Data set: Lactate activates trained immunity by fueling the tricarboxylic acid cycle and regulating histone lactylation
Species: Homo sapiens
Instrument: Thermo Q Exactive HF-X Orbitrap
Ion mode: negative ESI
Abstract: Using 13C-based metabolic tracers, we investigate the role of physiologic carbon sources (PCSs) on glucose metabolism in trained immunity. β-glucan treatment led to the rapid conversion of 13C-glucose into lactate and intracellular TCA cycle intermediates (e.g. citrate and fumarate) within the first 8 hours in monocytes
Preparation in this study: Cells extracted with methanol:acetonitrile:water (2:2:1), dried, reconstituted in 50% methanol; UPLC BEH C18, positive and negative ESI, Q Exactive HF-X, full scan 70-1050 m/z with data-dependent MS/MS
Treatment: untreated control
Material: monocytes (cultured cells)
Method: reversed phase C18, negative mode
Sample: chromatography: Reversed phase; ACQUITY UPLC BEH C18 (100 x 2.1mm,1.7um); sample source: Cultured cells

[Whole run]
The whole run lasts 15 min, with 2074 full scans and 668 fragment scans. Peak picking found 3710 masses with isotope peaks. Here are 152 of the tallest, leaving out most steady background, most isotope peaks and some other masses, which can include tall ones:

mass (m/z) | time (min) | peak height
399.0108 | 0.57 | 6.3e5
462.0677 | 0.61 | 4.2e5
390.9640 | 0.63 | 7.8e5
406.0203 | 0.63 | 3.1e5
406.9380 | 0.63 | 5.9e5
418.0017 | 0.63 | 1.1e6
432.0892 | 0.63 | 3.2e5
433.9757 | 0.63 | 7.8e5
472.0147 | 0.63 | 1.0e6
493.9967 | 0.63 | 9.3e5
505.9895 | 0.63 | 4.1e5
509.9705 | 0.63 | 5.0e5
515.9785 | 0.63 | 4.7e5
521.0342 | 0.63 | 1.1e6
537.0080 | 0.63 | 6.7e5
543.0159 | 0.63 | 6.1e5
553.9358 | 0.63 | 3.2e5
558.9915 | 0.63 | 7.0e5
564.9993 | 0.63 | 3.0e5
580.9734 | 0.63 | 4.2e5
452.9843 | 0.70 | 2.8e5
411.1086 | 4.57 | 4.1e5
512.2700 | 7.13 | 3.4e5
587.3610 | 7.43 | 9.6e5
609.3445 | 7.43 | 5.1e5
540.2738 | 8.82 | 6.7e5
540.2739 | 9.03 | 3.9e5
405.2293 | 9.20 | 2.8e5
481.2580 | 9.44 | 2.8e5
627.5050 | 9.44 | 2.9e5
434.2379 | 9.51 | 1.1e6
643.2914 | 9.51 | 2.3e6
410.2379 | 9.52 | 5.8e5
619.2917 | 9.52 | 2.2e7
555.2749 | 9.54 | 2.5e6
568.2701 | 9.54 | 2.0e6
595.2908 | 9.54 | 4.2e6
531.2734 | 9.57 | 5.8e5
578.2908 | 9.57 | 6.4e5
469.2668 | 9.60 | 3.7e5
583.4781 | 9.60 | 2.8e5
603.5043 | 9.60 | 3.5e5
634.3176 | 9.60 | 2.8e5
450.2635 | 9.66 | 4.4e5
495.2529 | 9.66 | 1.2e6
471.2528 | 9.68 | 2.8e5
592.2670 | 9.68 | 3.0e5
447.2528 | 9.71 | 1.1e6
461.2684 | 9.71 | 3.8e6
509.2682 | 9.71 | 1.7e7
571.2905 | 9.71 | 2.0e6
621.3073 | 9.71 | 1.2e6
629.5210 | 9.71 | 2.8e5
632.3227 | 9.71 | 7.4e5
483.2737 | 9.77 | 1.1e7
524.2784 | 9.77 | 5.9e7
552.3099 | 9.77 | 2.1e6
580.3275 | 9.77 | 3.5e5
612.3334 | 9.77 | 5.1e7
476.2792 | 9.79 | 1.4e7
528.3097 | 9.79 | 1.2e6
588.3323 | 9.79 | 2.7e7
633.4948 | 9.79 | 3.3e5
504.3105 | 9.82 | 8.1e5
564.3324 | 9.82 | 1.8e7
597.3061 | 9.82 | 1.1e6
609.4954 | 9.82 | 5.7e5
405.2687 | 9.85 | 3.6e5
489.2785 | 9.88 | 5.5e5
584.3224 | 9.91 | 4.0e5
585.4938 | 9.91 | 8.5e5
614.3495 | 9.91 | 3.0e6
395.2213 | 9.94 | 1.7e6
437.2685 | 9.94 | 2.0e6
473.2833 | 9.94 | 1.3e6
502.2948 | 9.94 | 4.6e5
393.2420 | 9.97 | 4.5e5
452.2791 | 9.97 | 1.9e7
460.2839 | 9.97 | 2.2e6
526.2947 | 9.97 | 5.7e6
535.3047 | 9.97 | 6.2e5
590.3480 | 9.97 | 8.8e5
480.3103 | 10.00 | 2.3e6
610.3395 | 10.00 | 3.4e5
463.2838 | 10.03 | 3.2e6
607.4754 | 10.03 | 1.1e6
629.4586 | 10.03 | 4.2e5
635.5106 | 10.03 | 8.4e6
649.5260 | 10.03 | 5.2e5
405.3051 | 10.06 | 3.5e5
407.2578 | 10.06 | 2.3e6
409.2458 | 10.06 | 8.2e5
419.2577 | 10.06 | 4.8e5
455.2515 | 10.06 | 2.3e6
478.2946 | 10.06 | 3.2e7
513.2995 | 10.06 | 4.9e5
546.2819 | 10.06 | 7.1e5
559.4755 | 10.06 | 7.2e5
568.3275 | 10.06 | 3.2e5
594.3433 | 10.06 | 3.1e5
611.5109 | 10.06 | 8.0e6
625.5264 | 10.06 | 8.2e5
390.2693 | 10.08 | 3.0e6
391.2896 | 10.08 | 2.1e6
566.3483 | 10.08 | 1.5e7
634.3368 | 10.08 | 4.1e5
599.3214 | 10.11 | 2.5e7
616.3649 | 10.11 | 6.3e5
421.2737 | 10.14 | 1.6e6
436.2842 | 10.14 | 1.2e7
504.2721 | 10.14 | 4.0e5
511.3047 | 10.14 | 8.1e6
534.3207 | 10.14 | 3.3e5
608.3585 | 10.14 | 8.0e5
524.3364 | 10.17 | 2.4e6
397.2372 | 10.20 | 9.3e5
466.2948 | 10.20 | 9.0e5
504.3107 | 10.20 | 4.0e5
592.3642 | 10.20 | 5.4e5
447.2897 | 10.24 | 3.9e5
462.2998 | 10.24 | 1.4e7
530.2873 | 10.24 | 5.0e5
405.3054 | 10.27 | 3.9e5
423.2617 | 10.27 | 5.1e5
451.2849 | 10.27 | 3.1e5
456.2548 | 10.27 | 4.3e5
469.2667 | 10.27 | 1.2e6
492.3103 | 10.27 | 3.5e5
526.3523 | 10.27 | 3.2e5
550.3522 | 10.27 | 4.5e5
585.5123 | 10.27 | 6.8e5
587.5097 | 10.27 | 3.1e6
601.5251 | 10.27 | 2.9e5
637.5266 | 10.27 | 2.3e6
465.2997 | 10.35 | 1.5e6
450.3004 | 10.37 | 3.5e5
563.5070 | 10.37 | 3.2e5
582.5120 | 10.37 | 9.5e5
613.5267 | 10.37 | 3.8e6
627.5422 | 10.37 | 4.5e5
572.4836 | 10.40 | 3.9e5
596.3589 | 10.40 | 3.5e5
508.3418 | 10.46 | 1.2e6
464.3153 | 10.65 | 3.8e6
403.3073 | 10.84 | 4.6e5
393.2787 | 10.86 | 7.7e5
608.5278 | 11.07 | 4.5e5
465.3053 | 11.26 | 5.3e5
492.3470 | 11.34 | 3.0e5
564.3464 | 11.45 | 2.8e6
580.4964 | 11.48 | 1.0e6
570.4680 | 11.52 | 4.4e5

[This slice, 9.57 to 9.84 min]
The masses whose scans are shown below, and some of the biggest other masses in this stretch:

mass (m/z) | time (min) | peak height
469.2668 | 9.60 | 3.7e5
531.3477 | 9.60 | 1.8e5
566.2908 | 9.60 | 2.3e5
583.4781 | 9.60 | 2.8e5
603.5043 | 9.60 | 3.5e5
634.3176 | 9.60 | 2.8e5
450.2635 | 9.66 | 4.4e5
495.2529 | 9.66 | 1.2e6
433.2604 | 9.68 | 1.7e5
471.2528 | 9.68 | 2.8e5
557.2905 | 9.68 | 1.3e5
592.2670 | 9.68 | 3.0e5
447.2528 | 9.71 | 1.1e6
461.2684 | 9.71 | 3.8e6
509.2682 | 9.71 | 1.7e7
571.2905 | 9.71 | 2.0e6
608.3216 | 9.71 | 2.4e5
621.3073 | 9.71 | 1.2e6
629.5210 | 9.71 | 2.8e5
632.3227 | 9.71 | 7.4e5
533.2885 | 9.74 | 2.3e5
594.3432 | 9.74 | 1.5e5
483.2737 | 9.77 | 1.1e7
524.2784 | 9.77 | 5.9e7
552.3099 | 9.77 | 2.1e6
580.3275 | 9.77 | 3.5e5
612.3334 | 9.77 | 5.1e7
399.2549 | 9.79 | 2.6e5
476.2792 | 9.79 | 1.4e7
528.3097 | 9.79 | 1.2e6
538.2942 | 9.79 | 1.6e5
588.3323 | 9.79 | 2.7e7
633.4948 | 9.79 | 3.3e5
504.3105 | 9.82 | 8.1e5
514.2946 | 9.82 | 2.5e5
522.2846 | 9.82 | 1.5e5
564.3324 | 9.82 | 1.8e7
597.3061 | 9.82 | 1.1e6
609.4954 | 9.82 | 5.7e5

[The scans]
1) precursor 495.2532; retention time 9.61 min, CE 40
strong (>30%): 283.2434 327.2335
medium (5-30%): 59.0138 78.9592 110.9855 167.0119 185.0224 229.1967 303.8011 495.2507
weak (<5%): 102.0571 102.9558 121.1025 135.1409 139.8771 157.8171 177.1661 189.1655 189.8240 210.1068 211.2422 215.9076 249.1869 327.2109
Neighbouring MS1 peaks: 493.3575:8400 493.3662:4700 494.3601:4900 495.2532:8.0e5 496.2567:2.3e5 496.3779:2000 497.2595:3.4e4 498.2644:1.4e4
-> Best ion formula, uncertain: C26H40O7P-. This ion alone may not settle the call.
Annotated peaks:
59.0138 C2H3O2-
78.9592 O3P-
110.9855 CH4O4P-
167.0119 C4H8O5P-
185.0224 C4H10O6P-
229.1967 C17H25-
283.2434 C21H31-
327.2335 C22H31O2-
495.2507 C26H40O7P- precursor

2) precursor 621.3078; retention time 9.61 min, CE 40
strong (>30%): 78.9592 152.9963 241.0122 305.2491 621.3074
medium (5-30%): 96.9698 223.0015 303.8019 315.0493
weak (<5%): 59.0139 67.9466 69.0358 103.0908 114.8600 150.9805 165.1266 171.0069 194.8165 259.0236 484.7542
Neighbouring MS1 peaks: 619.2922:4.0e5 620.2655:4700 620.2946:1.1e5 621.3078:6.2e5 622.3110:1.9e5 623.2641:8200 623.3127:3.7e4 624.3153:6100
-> Level 3: LPI 20:3 | C29H51O12P | [M-H]-. Double-bond position and branching are not determined.
Annotated peaks:
78.9592 O3P-
96.9698 H2O4P-
152.9963 C3H6O5P-
223.0015 C6H8O7P-
241.0122 C6H10O8P-
305.2491 C20H33O2-
315.0493 C9H16O10P-
621.3074 C29H50O12P- precursor

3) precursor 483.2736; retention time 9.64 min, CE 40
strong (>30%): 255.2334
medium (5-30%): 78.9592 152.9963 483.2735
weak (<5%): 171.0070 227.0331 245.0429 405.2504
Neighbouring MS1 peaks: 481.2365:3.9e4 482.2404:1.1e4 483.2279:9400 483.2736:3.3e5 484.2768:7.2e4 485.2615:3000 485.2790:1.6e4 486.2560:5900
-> Fragments are those of a lysophosphatidylglycerol. Mass fits LPG 16:0, C22H45O9P, as [M-H]-.
Annotated peaks:
78.9592 O3P-
152.9963 C3H6O5P-
255.2334 C16H31O2-
483.2735 C22H44O9P- precursor

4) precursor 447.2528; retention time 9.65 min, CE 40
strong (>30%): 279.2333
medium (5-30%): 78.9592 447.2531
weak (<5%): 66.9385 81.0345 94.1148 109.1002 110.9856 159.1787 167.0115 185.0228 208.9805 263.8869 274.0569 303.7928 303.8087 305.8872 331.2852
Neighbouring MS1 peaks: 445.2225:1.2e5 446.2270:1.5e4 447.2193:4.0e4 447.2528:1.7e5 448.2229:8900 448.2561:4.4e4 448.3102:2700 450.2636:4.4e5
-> Tentatively CCCCCC=CCC=CCCCCCCCC(=O)OCC(O)COP(=O)(O)OC or a related isomer (C22H41O7P, [M-H]-). Class: Glycerophospholipids.
Annotated peaks:
78.9592 O3P-
110.9856 CH4O4P-
279.2333 C18H31O2-
447.2531 C22H40O7P- precursor

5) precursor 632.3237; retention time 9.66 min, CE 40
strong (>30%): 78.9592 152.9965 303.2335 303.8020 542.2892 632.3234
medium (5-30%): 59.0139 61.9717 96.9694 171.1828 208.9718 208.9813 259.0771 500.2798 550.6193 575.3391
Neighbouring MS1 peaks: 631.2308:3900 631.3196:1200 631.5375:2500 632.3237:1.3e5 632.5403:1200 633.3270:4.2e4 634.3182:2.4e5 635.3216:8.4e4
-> Losses from the precursor: C5H8O4 to 500.2798.

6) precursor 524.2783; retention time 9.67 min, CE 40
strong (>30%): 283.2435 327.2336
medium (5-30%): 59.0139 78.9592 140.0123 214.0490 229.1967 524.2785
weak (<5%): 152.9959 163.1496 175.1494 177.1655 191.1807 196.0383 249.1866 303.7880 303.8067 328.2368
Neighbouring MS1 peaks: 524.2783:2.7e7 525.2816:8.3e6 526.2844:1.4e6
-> lysophosphatidylethanolamine; LPE 22:6; C27H44NO7P; [M-H]-.
Annotated peaks:
59.0139 C2H3O2-
78.9592 O3P-
140.0123 C2H7NO4P-
196.0383 C5H11NO5P-
214.0490 C5H13NO6P-
229.1967 C17H25-
283.2435 C21H31-
327.2336 C22H31O2-
524.2785 C27H43NO7P- precursor

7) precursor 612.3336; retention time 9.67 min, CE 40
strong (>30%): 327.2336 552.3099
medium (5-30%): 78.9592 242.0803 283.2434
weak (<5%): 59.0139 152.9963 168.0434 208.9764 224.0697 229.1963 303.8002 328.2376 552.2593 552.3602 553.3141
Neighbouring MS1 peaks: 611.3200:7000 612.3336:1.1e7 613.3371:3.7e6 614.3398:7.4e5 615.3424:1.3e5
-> LPC 22:6, C30H50NO7P, [M+HCOO]-; lysophosphatidylcholine by its class-specific fragments.
Annotated peaks:
59.0139 C2H3O2-
78.9592 O3P-
152.9963 C3H6O5P-
242.0803 C7H17NO6P-
283.2434 C21H31-
327.2336 C22H31O2-
552.3099 C29H47NO7P- (loss of C2H4O2)

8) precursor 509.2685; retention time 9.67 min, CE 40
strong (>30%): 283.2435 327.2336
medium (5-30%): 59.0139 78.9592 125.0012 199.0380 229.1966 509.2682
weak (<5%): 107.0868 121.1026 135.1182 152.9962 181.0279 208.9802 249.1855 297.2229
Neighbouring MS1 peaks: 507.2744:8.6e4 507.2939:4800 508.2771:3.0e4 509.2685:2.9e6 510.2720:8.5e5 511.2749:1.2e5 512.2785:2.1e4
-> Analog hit: LPG 22:6 | [M-H]- | delta -46.0055 | -CH2O2. Ion C27H42O7P-, neutral C27H43O7P. The scaffold is a hypothesis.
Annotated peaks:
78.9592 O3P-
121.1026 C9H13-
125.0012 C2H6O4P-
152.9962 C3H6O5P-
181.0279 C5H10O5P-
199.0380 C5H12O6P-
229.1966 C17H25-
249.1855 C16H25O2-
283.2435 C21H31-
509.2682 C27H42O7P- precursor

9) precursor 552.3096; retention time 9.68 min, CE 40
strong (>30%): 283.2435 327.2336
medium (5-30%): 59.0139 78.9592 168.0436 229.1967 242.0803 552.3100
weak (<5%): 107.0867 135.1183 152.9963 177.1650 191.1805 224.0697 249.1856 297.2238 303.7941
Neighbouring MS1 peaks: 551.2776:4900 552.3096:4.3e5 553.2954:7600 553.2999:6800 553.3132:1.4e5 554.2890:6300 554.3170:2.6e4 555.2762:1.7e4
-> Appears at about the same time as scan 7, which has this ion among its fragments, so it may be a piece broken off in the ion source. Going by this scan only: Ion C29H47NO7P-, likely [M-H]- of C29H48NO7P; structure open. Class: Glycerophospholipids.
Candidates for C29H48NO7P [M-H]-, with the chance of each:
CCC=CCC=CCC=CCC=CCC=CCC=CCCC(=O)OCC(O)COP(=O)(O)OCCN(C)C (in silico) 13%
none of these 87%
Annotated peaks:
59.0139 C2H3O2-
78.9592 O3P-
168.0436 C4H11NO4P-
229.1967 C17H25-
242.0803 C7H17NO6P-
283.2435 C21H31-
327.2336 C22H31O2-
552.3100 C29H47NO7P- precursor

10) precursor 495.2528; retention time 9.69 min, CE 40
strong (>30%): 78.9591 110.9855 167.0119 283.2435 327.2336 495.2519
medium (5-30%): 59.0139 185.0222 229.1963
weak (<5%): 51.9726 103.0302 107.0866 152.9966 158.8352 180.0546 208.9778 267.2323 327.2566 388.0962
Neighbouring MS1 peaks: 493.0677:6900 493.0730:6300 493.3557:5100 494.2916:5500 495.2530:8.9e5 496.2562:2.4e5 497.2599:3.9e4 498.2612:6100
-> Best ion formula, uncertain: C26H40O7P-. This ion alone may not settle the call.
Annotated peaks:
59.0139 C2H3O2-
78.9591 O3P-
110.9855 CH4O4P-
167.0119 C4H8O5P-
185.0222 C4H10O6P-
229.1963 C17H25-
283.2435 C21H31-
327.2336 C22H31O2-
495.2519 C26H40O7P- precursor

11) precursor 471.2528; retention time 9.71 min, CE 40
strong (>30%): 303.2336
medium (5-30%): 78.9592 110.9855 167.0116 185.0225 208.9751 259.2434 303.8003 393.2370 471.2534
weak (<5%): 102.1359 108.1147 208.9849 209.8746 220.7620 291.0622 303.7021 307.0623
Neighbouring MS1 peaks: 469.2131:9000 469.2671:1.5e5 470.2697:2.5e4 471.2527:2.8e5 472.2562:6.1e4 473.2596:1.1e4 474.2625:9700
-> Tentative formulas, best first: C24H40O7P-, score 0.89. The first would be C24H41O7P as [M-H]-. Under C24H40O7P-: assigned product ions: 303.2336 C20H31O2-, 259.2434 C19H31-, 185.0225 C4H10O6P-, 167.0116 C4H8O5P-, 110.9855 CH4O4P-, 78.9592 O3P-.

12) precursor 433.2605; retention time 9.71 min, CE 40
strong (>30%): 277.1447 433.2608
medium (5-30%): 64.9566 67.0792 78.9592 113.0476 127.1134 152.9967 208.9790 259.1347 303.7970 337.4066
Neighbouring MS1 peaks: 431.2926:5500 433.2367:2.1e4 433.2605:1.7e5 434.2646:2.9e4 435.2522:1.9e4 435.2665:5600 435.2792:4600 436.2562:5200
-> Best ion formula, uncertain: C25H37O6-.

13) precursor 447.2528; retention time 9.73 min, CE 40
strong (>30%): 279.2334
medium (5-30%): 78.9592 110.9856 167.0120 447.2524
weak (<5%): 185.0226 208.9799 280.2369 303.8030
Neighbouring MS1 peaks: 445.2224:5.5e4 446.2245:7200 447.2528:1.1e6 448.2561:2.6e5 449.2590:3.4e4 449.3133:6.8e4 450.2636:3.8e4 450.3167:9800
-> Tentatively CCCCCC=CCC=CCCCCCCCC(=O)OCC(O)COP(=O)(O)OC or a related isomer (C22H41O7P, [M-H]-). Class: Glycerophospholipids.
Annotated peaks:
78.9592 O3P-
110.9856 CH4O4P-
167.0120 C4H8O5P-
279.2334 C18H31O2-
447.2524 C22H40O7P- precursor

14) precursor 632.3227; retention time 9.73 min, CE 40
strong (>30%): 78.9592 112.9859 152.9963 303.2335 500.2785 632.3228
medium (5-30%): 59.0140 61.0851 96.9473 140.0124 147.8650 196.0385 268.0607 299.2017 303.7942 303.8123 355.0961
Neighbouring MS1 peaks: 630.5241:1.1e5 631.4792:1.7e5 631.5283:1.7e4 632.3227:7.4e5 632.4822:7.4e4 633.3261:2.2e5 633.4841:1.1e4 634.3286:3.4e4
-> Losses from the precursor: C5H8O4 to 500.2785.

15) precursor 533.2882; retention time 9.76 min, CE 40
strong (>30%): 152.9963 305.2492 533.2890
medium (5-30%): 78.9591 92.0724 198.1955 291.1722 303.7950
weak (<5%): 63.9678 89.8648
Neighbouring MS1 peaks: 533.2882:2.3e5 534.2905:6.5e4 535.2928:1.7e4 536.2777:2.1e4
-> A weak lead: LPG 20:3, C26H47O9P, [M-H]-.
Annotated peaks:
78.9591 O3P-
152.9963 C3H6O5P-
305.2492 C20H33O2-
533.2890 C26H46O9P- precursor

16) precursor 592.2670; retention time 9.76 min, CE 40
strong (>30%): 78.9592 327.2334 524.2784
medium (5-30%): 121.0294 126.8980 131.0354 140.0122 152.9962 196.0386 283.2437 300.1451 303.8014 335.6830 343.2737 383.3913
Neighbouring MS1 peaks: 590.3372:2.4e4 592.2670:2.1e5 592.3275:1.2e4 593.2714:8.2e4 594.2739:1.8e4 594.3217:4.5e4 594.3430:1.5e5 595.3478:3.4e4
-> A weak lead: LPE 22:6, C27H44NO7P, [M-H+HCOONa]-. This ion alone may not settle the call.
Annotated peaks:
78.9592 O3P-
121.0294 C7H5O2-
131.0354 C5H7O4-
283.2437 C21H31-
300.1451 C14H22NO6-
327.2334 C22H31O2-

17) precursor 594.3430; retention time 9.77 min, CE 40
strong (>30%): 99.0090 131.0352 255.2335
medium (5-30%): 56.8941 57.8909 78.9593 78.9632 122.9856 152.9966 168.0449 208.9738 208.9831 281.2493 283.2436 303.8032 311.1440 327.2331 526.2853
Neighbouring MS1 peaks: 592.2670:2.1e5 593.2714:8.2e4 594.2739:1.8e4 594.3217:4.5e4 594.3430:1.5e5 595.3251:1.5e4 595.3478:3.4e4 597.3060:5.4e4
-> Likely the lipid PC 20:1;O2 (C28H54NO10P, [M-H]-).
Annotated peaks:
78.9593 O3P-
99.0090 C4H3O3-
122.9856 C2H4O4P-
131.0352 C5H7O4-
152.9966 C3H6O5P-
168.0449 C11H6NO-
255.2335 C16H31O2-
281.2493 C18H33O2-
283.2436 C21H31-
311.1440 C23H19O-

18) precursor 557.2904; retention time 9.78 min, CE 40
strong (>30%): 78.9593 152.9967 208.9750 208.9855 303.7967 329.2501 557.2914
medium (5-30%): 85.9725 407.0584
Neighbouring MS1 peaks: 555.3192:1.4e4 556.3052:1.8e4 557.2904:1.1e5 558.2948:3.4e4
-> A weak lead: LPG 22:5, C28H47O9P, [M-H]-.
Annotated peaks:
78.9593 O3P-
152.9967 C3H6O5P-
329.2501 C22H33O2-
557.2914 C28H46O9P- precursor

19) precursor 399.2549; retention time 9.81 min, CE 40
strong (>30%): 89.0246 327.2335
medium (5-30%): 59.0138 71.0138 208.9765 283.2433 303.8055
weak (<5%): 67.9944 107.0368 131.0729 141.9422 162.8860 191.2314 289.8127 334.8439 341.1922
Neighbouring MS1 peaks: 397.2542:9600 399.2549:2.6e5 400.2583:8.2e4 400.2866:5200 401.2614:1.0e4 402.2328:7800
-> A weak lead: FA 22:6 ester of lactic acid, C25H36O4, [M-H]-.
Annotated peaks:
59.0138 C2H3O2-
71.0138 C3H3O2-
89.0246 C3H5O3-
283.2433 C21H31-
327.2335 C22H31O2- (loss of C3H4O2)

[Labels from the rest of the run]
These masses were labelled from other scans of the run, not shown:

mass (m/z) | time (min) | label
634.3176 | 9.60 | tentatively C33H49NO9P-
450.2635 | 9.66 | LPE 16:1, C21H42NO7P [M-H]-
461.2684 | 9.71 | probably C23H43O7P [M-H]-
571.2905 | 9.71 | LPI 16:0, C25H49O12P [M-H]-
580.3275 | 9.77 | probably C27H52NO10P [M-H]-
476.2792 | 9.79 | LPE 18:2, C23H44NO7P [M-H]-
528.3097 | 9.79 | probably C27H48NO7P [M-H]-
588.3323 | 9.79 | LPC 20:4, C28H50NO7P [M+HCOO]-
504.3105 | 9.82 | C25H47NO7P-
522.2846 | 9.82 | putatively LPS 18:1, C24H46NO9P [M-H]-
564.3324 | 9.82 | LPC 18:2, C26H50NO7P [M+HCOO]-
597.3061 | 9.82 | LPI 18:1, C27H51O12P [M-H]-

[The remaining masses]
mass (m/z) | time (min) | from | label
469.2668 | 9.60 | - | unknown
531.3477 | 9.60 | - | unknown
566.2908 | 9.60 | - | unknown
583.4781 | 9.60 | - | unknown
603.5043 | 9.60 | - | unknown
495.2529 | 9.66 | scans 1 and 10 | tentatively C26H40O7P-
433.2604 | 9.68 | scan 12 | tentatively C25H37O6-
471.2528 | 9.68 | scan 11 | unknown
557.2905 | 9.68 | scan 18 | tentatively LPG 22:5, C28H47O9P [M-H]-
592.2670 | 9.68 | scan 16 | tentatively LPE 22:6, C27H44NO7P [M-H+HCOONa]-
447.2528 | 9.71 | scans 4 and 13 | tentatively CCCCCC=CCC=CCCCCCCCC(=O)OCC(O)COP(=O)(O)OC or an isomer, C22H41O7P [M-H]-
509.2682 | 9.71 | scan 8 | probably C27H43O7P [M-H]-
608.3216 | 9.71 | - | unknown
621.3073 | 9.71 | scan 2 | LPI 20:3, C29H51O12P [M-H]-
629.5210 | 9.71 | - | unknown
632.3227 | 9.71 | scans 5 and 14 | unknown
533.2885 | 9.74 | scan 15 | tentatively LPG 20:3, C26H47O9P [M-H]-
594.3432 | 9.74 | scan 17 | likely PC 20:1;O2, C28H54NO10P [M-H]-
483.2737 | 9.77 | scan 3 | LPG 16:0, C22H45O9P [M-H]-
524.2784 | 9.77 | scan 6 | LPE 22:6, C27H44NO7P [M-H]-
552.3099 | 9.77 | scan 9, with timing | C29H47NO7P-, probably an in-source fragment of the molecule that gives 612.3334 (LPC 22:6)
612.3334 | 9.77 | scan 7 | LPC 22:6, C30H50NO7P [M+HCOO]-
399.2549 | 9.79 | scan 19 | tentatively FA 22:6 ester of lactic acid, C25H36O4 [M-H]-
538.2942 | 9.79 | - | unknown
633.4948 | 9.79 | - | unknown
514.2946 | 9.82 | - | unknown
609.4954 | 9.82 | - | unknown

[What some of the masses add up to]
- At 9.77 min, 2 masses probably come from one molecule, LPC 22:6 (C30H50NO7P): 612.3334 [M+HCOO]- and 552.3099 fragment.